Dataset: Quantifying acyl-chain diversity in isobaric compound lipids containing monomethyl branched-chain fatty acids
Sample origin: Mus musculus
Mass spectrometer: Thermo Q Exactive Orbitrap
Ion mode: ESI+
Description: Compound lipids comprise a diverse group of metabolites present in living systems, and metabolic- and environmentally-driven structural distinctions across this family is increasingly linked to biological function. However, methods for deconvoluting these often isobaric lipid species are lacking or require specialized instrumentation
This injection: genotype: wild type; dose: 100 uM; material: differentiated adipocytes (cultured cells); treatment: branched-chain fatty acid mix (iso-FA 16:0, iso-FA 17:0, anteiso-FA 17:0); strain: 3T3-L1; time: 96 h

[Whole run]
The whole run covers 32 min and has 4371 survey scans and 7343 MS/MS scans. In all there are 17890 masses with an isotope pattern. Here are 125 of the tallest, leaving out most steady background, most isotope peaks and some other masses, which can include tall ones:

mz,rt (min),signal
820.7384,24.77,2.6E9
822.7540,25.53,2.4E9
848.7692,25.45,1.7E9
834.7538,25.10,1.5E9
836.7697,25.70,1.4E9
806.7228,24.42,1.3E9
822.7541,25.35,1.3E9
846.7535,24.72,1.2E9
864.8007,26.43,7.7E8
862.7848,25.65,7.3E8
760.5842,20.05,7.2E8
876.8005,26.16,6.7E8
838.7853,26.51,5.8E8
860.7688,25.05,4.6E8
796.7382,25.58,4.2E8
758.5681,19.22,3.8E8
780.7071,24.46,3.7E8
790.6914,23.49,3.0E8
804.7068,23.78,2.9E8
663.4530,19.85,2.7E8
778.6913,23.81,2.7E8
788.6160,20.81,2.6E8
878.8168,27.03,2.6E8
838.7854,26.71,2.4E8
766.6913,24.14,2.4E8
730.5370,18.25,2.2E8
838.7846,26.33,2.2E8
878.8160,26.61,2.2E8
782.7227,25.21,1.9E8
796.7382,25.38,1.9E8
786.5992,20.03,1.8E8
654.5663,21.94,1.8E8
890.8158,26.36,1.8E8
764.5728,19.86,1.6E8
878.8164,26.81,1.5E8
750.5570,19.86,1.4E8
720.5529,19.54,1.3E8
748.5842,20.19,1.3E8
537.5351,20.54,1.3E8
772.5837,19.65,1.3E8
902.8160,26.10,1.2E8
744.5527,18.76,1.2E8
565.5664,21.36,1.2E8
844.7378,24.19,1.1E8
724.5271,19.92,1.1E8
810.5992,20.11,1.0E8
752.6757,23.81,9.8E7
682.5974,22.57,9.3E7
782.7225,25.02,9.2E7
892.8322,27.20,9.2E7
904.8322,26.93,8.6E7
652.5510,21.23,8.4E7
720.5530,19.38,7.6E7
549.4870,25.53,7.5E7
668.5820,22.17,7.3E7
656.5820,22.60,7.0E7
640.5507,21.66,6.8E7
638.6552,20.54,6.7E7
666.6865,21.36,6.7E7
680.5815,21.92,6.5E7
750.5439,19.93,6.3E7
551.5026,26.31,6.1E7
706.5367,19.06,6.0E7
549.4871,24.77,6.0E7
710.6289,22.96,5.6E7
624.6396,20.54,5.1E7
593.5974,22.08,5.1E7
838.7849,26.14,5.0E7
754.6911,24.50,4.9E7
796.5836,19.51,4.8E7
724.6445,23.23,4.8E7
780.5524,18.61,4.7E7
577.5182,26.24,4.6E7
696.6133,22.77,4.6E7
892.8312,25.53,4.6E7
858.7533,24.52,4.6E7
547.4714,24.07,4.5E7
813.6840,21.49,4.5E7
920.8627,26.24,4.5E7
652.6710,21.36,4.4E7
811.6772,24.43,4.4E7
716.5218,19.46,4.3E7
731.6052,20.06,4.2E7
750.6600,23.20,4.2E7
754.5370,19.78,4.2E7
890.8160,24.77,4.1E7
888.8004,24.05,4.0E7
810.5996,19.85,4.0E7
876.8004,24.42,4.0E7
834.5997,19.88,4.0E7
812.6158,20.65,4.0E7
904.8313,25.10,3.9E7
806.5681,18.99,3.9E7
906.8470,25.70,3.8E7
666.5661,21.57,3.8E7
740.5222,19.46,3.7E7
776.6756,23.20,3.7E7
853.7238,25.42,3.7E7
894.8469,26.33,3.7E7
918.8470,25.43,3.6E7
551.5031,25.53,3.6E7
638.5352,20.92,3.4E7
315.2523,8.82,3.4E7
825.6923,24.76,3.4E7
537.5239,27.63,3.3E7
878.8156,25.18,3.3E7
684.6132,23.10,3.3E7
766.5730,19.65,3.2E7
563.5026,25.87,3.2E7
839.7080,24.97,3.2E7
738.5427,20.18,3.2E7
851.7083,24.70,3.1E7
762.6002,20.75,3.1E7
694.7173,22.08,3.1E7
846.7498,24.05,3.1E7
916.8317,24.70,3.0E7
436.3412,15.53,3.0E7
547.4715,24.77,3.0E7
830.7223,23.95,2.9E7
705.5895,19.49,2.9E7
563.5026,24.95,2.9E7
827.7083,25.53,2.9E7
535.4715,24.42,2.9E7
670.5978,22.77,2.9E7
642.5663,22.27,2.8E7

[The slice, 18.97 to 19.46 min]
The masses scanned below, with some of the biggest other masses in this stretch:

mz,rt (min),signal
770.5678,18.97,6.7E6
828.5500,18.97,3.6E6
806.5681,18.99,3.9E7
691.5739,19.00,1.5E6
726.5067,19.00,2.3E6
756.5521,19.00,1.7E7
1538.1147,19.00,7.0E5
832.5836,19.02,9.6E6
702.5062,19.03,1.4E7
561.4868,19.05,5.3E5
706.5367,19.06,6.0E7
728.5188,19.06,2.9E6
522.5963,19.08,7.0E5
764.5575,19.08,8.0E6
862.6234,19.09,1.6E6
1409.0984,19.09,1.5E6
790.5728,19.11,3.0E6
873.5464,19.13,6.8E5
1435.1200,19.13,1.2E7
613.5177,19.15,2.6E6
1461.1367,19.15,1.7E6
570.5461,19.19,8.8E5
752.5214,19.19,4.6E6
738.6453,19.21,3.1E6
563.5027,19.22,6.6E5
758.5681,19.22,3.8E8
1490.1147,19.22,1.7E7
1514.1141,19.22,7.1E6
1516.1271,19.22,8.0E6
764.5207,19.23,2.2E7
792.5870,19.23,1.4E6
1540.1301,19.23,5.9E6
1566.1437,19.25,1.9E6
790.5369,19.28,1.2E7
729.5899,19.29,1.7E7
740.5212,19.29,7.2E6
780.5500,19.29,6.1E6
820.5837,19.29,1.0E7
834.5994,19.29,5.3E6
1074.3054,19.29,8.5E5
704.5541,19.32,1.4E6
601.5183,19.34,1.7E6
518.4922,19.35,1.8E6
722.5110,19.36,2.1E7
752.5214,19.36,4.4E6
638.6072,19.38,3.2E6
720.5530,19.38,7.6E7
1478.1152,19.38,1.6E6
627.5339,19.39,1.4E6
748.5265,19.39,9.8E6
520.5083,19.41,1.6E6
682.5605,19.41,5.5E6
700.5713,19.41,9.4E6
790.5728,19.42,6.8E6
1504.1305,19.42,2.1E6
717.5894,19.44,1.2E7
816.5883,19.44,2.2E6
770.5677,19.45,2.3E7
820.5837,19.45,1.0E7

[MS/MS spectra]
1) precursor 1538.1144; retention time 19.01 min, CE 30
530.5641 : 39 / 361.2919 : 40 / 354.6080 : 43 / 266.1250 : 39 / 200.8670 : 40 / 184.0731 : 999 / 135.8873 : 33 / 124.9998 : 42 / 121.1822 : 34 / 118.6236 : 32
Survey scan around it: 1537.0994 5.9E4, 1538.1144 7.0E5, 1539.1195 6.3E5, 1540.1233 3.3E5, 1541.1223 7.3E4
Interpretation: Likely the lipid PC 34:2 (C42H80NO8P, [2M+Na]+). This ion alone may not settle the call. Confidence 0.72.

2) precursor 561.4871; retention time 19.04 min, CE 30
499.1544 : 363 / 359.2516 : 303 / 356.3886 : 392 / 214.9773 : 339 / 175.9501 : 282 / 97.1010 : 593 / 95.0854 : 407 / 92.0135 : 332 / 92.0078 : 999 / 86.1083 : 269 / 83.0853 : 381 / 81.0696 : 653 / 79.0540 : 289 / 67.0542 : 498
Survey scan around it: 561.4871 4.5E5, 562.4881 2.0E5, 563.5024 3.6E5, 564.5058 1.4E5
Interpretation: Tentative composition C36H65O4+. Confidence 0.61.
Peak formulas, by exact mass:
  67.0542 C5H7+
  79.0540 C6H7+
  81.0696 C6H9+
  83.0853 C6H11+
  95.0854 C7H11+
  97.1010 C7H13+

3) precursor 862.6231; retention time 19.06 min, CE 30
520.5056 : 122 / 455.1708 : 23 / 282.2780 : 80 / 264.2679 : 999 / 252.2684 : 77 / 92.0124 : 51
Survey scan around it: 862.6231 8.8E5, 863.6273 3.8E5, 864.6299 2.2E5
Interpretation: A weak lead: Hex2Cer 34:1;O2, C46H87NO13, [M+H]+. Confidence 0.70.
Peak formulas, by exact mass:
  252.2684 C17H34N+
  264.2679 C18H34N+
  282.2780 C18H36NO+
  520.5056 C34H66NO2+

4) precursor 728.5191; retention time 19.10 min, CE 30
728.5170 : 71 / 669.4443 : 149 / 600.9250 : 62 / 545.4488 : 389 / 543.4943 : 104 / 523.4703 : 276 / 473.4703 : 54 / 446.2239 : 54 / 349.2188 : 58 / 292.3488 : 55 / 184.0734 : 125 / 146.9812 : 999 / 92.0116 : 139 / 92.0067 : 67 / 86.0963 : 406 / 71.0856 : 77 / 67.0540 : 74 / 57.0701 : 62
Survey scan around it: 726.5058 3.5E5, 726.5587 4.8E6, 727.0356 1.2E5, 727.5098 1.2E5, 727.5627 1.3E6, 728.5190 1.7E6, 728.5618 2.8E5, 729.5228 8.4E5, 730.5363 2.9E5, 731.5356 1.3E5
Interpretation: C38H76NNaO8P+; most likely C38H76NO8P as [M+Na]+. No structure assigned. Confidence 0.71. Class: Glycerophospholipids.
Peak formulas, by exact mass:
  57.0701 C4H9+
  67.0540 C5H7+
  71.0856 C5H11+
  86.0963 C5H12N+
  146.9812 C2H5NaO4P+
  473.4703 C33H61O+
  523.4703 C33H63O4+
  669.4443 C35H67NaO8P+
  728.5170 C38H76NNaO8P+ precursor

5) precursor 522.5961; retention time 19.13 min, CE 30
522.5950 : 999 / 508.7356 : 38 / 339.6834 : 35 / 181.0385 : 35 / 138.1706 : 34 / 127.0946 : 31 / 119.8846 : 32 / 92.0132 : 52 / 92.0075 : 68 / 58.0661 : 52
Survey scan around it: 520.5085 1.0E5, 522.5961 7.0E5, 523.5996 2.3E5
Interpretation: Tentative composition C36H76N+. A better scan would help confirm this.

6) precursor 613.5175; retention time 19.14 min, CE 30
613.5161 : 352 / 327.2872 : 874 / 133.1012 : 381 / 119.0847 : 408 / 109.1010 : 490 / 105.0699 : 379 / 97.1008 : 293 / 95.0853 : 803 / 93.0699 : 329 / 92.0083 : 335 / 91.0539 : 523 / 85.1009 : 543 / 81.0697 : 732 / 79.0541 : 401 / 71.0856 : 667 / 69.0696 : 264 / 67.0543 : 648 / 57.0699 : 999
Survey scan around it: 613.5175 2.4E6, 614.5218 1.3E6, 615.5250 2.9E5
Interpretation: Tentative composition C40H69O4+.
Peak formulas, by exact mass:
  57.0699 C4H9+
  67.0543 C5H7+
  69.0696 C5H9+
  71.0856 C5H11+
  79.0541 C6H7+
  81.0697 C6H9+
  85.1009 C6H13+
  91.0539 C7H7+
  93.0699 C7H9+
  95.0853 C7H11+
  97.1008 C7H13+
  105.0699 C8H9+
  109.1010 C8H13+
  119.0847 C9H11+
  133.1012 C10H13+
  613.5161 C40H69O4+ precursor

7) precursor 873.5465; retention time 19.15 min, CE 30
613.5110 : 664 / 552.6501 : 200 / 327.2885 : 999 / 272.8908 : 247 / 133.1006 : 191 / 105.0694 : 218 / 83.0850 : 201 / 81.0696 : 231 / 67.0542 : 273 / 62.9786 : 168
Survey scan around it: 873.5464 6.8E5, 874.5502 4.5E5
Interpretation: Likely the lipid PI 37:4 (C46H81O13P, [M+H]+). Confidence 0.82.
Peak formulas, by exact mass:
  67.0542 C5H7+
  81.0696 C6H9+
  83.0850 C6H11+
  105.0694 C8H9+
  133.1006 C10H13+
  327.2885 C20H39O3+

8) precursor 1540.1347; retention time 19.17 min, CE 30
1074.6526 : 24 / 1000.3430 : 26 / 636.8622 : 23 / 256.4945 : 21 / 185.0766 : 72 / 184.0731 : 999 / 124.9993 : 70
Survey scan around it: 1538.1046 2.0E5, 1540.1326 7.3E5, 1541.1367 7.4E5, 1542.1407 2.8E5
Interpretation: Tentative composition C86H161N2O16P2+.
Peak formulas, by exact mass:
  124.9993 C2H6O4P+
  184.0731 C5H15NO4P+

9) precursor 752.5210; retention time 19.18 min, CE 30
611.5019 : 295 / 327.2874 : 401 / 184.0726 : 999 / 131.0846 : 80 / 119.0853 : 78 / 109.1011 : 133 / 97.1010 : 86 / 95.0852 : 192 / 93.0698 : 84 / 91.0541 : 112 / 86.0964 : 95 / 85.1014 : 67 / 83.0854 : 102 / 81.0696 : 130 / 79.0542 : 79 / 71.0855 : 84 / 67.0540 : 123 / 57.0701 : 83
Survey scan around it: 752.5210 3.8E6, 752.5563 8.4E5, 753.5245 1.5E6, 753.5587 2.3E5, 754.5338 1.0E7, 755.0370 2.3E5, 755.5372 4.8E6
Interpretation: The ion is C42H75NO8P+. Confidence 0.92. Class: Glycerophospholipids.
Peak formulas, by exact mass:
  57.0701 C4H9+
  67.0540 C5H7+
  71.0855 C5H11+
  79.0542 C6H7+
  81.0696 C6H9+
  83.0854 C6H11+
  85.1014 C6H13+
  86.0964 C5H12N+
  91.0541 C7H7+
  93.0698 C7H9+
  95.0852 C7H11+
  97.1010 C7H13+
  109.1011 C8H13+
  119.0853 C9H11+
  131.0846 C10H11+
  184.0726 C5H15NO4P+
  327.2874 C20H39O3+
  611.5019 C40H67O4+

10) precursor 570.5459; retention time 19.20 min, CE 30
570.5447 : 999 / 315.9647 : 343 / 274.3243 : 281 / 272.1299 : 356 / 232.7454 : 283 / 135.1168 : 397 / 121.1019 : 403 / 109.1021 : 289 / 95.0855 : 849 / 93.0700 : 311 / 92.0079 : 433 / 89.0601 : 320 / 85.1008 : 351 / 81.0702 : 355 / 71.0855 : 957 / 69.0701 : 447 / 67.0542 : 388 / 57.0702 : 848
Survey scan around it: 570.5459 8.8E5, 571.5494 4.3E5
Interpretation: Tentative formulas, best first: C35H72NO4+ 0.79. Assuming C35H72NO4+: assigned product ions: 135.1168 C10H15+, 121.1019 C9H13+, 95.0855 C7H11+, 93.0700 C7H9+, 85.1008 C6H13+, 81.0702 C6H9+, 71.0855 C5H11+, 69.0701 C5H9+, 67.0542 C5H7+, 57.0702 C4H9+. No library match.

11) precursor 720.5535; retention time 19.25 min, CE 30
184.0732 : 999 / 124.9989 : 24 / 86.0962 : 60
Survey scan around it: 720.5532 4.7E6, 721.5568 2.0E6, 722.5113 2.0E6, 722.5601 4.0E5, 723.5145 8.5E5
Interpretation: The ion is C39H79NO8P+. Confidence 1.00. Class: Glycerophospholipids.
Peak formulas, by exact mass:
  86.0962 C5H12N+
  184.0732 C5H15NO4P+

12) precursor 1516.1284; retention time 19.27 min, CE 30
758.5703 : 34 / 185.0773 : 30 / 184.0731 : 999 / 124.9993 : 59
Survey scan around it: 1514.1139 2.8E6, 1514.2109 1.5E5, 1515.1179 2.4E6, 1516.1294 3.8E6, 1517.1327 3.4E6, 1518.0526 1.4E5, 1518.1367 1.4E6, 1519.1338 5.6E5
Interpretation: Likely the lipid PC 34:2 (C42H80NO8P, [2M+H]+). This ion alone may not settle the call. Confidence 0.83.
Peak formulas, by exact mass:
  124.9993 C2H6O4P+
  184.0731 C5H15NO4P+

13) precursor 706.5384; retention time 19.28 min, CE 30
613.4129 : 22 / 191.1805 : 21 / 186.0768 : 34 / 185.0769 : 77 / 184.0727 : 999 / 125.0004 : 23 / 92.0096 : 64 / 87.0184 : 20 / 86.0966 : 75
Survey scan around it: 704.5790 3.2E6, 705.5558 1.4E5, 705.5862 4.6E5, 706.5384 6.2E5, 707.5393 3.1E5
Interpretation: Appears at about the same time as scan 4, and the two masses fit one molecule, C38H76NO8P, as [M+Na]+ there and [M+H]+ here. Lipid: PC 30:0 (C38H76NO8P, [M+H]+). Sum composition; the individual chains are not resolved.
Peak formulas, by exact mass:
  86.0966 C5H12N+
  184.0727 C5H15NO4P+

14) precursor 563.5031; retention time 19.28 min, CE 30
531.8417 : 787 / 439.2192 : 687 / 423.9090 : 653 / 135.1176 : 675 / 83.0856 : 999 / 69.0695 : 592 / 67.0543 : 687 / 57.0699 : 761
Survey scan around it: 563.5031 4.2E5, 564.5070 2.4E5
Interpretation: Tentative composition C36H67O4+. Confidence 0.74.
Peak formulas, by exact mass:
  57.0699 C4H9+
  67.0543 C5H7+
  69.0695 C5H9+
  83.0856 C6H11+

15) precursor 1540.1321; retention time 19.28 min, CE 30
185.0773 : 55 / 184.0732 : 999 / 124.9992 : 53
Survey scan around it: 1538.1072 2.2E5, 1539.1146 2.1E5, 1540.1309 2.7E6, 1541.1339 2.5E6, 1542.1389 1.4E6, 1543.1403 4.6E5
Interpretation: Tentative composition C86H161N2O16P2+.
Peak formulas, by exact mass:
  124.9992 C2H6O4P+
  184.0732 C5H15NO4P+

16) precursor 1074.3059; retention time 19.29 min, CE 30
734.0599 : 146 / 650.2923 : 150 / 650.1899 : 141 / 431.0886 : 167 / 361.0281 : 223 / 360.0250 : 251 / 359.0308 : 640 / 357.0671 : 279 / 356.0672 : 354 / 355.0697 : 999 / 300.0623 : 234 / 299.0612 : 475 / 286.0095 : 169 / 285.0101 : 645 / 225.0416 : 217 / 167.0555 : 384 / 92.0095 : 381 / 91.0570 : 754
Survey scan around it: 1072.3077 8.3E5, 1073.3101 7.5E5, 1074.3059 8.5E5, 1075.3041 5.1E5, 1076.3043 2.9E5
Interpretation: Likely siloxane background ion. Confidence 0.95.

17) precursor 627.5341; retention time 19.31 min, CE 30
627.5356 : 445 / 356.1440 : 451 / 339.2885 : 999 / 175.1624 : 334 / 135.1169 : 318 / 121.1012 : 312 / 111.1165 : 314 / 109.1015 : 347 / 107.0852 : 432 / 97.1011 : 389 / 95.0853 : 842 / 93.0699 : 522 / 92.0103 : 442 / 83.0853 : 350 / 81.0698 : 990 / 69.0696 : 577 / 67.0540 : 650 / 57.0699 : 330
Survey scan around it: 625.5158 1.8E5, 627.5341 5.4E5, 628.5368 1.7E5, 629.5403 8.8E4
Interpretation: Tentative composition C41H71O4+. Confidence 0.61.
Peak formulas, by exact mass:
  57.0699 C4H9+
  67.0540 C5H7+
  69.0696 C5H9+
  81.0698 C6H9+
  83.0853 C6H11+
  93.0699 C7H9+
  95.0853 C7H11+
  97.1011 C7H13+
  107.0852 C8H11+
  109.1015 C8H13+
  111.1165 C8H15+
  121.1012 C9H13+
  135.1169 C10H15+
  339.2885 C21H39O3+
  627.5356 C41H71O4+ precursor

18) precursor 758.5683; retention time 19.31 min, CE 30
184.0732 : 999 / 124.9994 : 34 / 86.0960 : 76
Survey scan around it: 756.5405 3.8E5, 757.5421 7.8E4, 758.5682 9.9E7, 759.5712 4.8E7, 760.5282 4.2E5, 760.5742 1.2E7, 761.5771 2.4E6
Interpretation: Elutes with scan 12, and the two masses fit one molecule, C42H80NO8P, as [2M+H]+ there and [M+H]+ here. [M+H]+ of PC 34:2, C42H80NO8P. Confidence 0.97.
Peak formulas, by exact mass:
  86.0960 C5H12N+
  184.0732 C5H15NO4P+

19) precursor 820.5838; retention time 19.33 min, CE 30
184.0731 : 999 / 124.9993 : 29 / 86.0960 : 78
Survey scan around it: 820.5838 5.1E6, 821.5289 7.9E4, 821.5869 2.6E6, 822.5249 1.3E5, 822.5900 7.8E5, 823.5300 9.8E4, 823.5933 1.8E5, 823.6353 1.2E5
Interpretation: C47H83NO8P+; most likely C47H82NO8P as [M+H]+. No structure assigned. Confidence 0.97. Class: Glycerophospholipids.
Peak formulas, by exact mass:
  86.0960 C5H12N+
  184.0731 C5H15NO4P+

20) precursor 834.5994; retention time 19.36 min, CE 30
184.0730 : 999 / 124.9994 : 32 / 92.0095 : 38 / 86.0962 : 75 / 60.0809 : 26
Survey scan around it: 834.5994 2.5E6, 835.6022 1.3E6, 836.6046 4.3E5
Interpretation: Level 3: PC 40:6 | C48H84NO8P | [M+H]+. Sum composition; the individual chains are not resolved.
Peak formulas, by exact mass:
  86.0962 C5H12N+
  184.0730 C5H15NO4P+

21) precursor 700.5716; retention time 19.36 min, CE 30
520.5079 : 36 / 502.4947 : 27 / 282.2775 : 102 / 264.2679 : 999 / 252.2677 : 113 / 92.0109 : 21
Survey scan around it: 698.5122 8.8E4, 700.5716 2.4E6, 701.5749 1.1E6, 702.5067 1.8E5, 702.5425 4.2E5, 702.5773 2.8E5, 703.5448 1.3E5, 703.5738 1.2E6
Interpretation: [M+H]+ of HexCer 18:1;O2/16:0, C40H77NO8 (rule-based lipid annotation). Double-bond positions are not determined.
Peak formulas, by exact mass:
  252.2677 C17H34N+
  264.2679 C18H34N+
  282.2775 C18H36NO+

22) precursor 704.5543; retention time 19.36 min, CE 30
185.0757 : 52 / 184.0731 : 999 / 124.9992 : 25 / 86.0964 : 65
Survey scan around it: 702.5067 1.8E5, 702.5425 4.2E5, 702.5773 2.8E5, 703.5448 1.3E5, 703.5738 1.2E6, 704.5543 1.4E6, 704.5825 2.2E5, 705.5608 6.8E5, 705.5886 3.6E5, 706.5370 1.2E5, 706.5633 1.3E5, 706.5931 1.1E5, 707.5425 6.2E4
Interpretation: Likely the lipid PC O-31:1 (C39H78NO7P, [M+H]+). Confidence 0.88.
Peak formulas, by exact mass:
  86.0964 C5H12N+
  184.0731 C5H15NO4P+

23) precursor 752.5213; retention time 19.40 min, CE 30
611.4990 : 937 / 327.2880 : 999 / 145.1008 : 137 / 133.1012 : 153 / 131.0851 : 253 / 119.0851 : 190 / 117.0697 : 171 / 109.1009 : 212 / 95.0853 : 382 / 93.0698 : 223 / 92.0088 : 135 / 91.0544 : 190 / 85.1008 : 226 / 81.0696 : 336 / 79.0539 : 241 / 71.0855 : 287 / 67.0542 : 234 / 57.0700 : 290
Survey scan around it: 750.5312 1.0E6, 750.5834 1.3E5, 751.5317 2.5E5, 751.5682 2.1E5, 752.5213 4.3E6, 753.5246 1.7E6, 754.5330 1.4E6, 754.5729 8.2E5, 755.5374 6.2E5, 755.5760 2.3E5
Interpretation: Tentative composition C42H75NO8P+. Confidence 0.89. Class: Glycerophospholipids.
Peak formulas, by exact mass:
  57.0700 C4H9+
  67.0542 C5H7+
  71.0855 C5H11+
  79.0539 C6H7+
  81.0696 C6H9+
  85.1008 C6H13+
  91.0544 C7H7+
  93.0698 C7H9+
  95.0853 C7H11+
  109.1009 C8H13+
  117.0697 C9H9+
  119.0851 C9H11+
  131.0851 C10H11+
  133.1012 C10H13+
  145.1008 C11H13+
  327.2880 C20H39O3+

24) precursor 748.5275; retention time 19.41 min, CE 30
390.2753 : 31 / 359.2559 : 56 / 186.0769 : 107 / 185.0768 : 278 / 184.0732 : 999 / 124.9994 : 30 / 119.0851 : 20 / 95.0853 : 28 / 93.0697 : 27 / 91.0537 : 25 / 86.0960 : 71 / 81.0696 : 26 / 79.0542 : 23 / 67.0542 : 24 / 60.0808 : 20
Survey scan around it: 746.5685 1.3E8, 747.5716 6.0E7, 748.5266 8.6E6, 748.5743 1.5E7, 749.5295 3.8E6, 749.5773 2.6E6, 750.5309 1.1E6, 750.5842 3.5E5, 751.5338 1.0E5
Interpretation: The ion is C43H75NO7P+. Confidence 0.96. Class: Glycerophospholipids.
Peak formulas, by exact mass:
  86.0960 C5H12N+
  184.0732 C5H15NO4P+
  359.2559 C23H35O3+

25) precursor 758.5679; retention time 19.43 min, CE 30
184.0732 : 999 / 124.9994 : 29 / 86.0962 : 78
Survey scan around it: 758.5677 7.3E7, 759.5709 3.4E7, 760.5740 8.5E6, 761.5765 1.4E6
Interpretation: Elutes with scan 12, and together they fit one molecule, C42H80NO8P, as [2M+H]+ there and [M+H]+ here. phosphatidylcholine; PC 34:2; C42H80NO8P; [M+H]+. Only the total of carbons and double bonds is known.
Peak formulas, by exact mass:
  86.0962 C5H12N+
  184.0732 C5H15NO4P+

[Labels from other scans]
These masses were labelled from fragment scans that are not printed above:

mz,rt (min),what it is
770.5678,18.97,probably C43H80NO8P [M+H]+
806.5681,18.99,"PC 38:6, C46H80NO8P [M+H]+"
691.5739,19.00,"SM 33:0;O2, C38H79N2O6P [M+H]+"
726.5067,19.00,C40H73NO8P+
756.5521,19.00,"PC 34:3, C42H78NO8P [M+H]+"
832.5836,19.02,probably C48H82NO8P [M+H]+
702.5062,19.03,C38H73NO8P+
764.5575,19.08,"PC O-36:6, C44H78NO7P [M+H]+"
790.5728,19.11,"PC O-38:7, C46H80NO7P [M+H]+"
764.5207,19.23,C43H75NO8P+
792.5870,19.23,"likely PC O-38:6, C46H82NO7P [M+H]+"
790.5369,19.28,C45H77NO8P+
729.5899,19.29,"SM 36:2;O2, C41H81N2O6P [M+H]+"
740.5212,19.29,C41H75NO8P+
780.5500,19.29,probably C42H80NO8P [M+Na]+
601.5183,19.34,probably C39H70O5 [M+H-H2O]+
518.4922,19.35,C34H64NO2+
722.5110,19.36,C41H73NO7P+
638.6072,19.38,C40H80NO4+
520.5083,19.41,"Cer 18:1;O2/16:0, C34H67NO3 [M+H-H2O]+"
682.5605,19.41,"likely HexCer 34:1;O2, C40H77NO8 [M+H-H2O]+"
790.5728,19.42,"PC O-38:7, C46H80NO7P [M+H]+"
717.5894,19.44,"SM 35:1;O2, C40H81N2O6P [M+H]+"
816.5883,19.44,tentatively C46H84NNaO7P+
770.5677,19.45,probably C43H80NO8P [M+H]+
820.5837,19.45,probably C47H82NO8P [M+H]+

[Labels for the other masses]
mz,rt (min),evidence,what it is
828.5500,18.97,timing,probably [M+Na]+ of the molecule that gives 806.5681 (PC 38:6)
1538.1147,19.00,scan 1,"likely PC 34:2, C42H80NO8P [2M+Na]+"
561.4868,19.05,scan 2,tentatively C36H65O4+
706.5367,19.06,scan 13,"PC 30:0, C38H76NO8P [M+H]+"
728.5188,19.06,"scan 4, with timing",probably [M+Na]+ of the molecule that gives 706.5367 (PC 30:0)
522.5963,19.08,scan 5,tentatively C36H76N+
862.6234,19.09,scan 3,"tentatively Hex2Cer 34:1;O2, C46H87NO13 [M+H]+"
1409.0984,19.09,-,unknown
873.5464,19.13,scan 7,"likely PI 37:4, C46H81O13P [M+H]+"
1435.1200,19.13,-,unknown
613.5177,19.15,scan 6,tentatively C40H69O4+
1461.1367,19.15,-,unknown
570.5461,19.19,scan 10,unknown
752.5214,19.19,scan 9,C42H75NO8P+
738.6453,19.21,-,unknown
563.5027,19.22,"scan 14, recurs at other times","tentatively C36H67O4+ (perhaps background, or a peak's tail)"
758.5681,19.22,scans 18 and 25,"PC 34:2, C42H80NO8P [M+H]+"
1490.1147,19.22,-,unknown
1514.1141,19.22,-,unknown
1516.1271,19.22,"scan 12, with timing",probably [2M+H]+ of the molecule that gives 758.5681 (PC 34:2)
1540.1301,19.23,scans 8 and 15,tentatively C86H161N2O16P2+
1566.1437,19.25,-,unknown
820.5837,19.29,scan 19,probably C47H82NO8P [M+H]+
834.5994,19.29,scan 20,"PC 40:6, C48H84NO8P [M+H]+"
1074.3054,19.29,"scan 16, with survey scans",probably an isotope peak of 1072.3062
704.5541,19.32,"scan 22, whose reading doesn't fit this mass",unknown
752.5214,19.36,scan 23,tentatively C42H75NO8P+
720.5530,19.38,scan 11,C39H79NO8P+
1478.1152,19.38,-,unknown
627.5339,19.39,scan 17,tentatively C41H71O4+
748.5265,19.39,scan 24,C43H75NO7P+
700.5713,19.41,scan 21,"HexCer 18:1;O2/16:0, C40H77NO8 [M+H]+"
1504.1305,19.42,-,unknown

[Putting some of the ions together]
- At 18.99 min, 2 masses probably come from one molecule, PC 38:6 (C46H80NO8P): 806.5681 [M+H]+ and 828.5500 [M+Na]+.
- At 19.06 min, 2 masses probably come from one molecule, PC 30:0 (C38H76NO8P): 706.5367 [M+H]+ and 728.5188 [M+Na]+.
- At 19.22 min, 2 masses probably come from one molecule, PC 34:2 (C42H80NO8P): 758.5681 [M+H]+ and 1516.1271 [2M+H]+.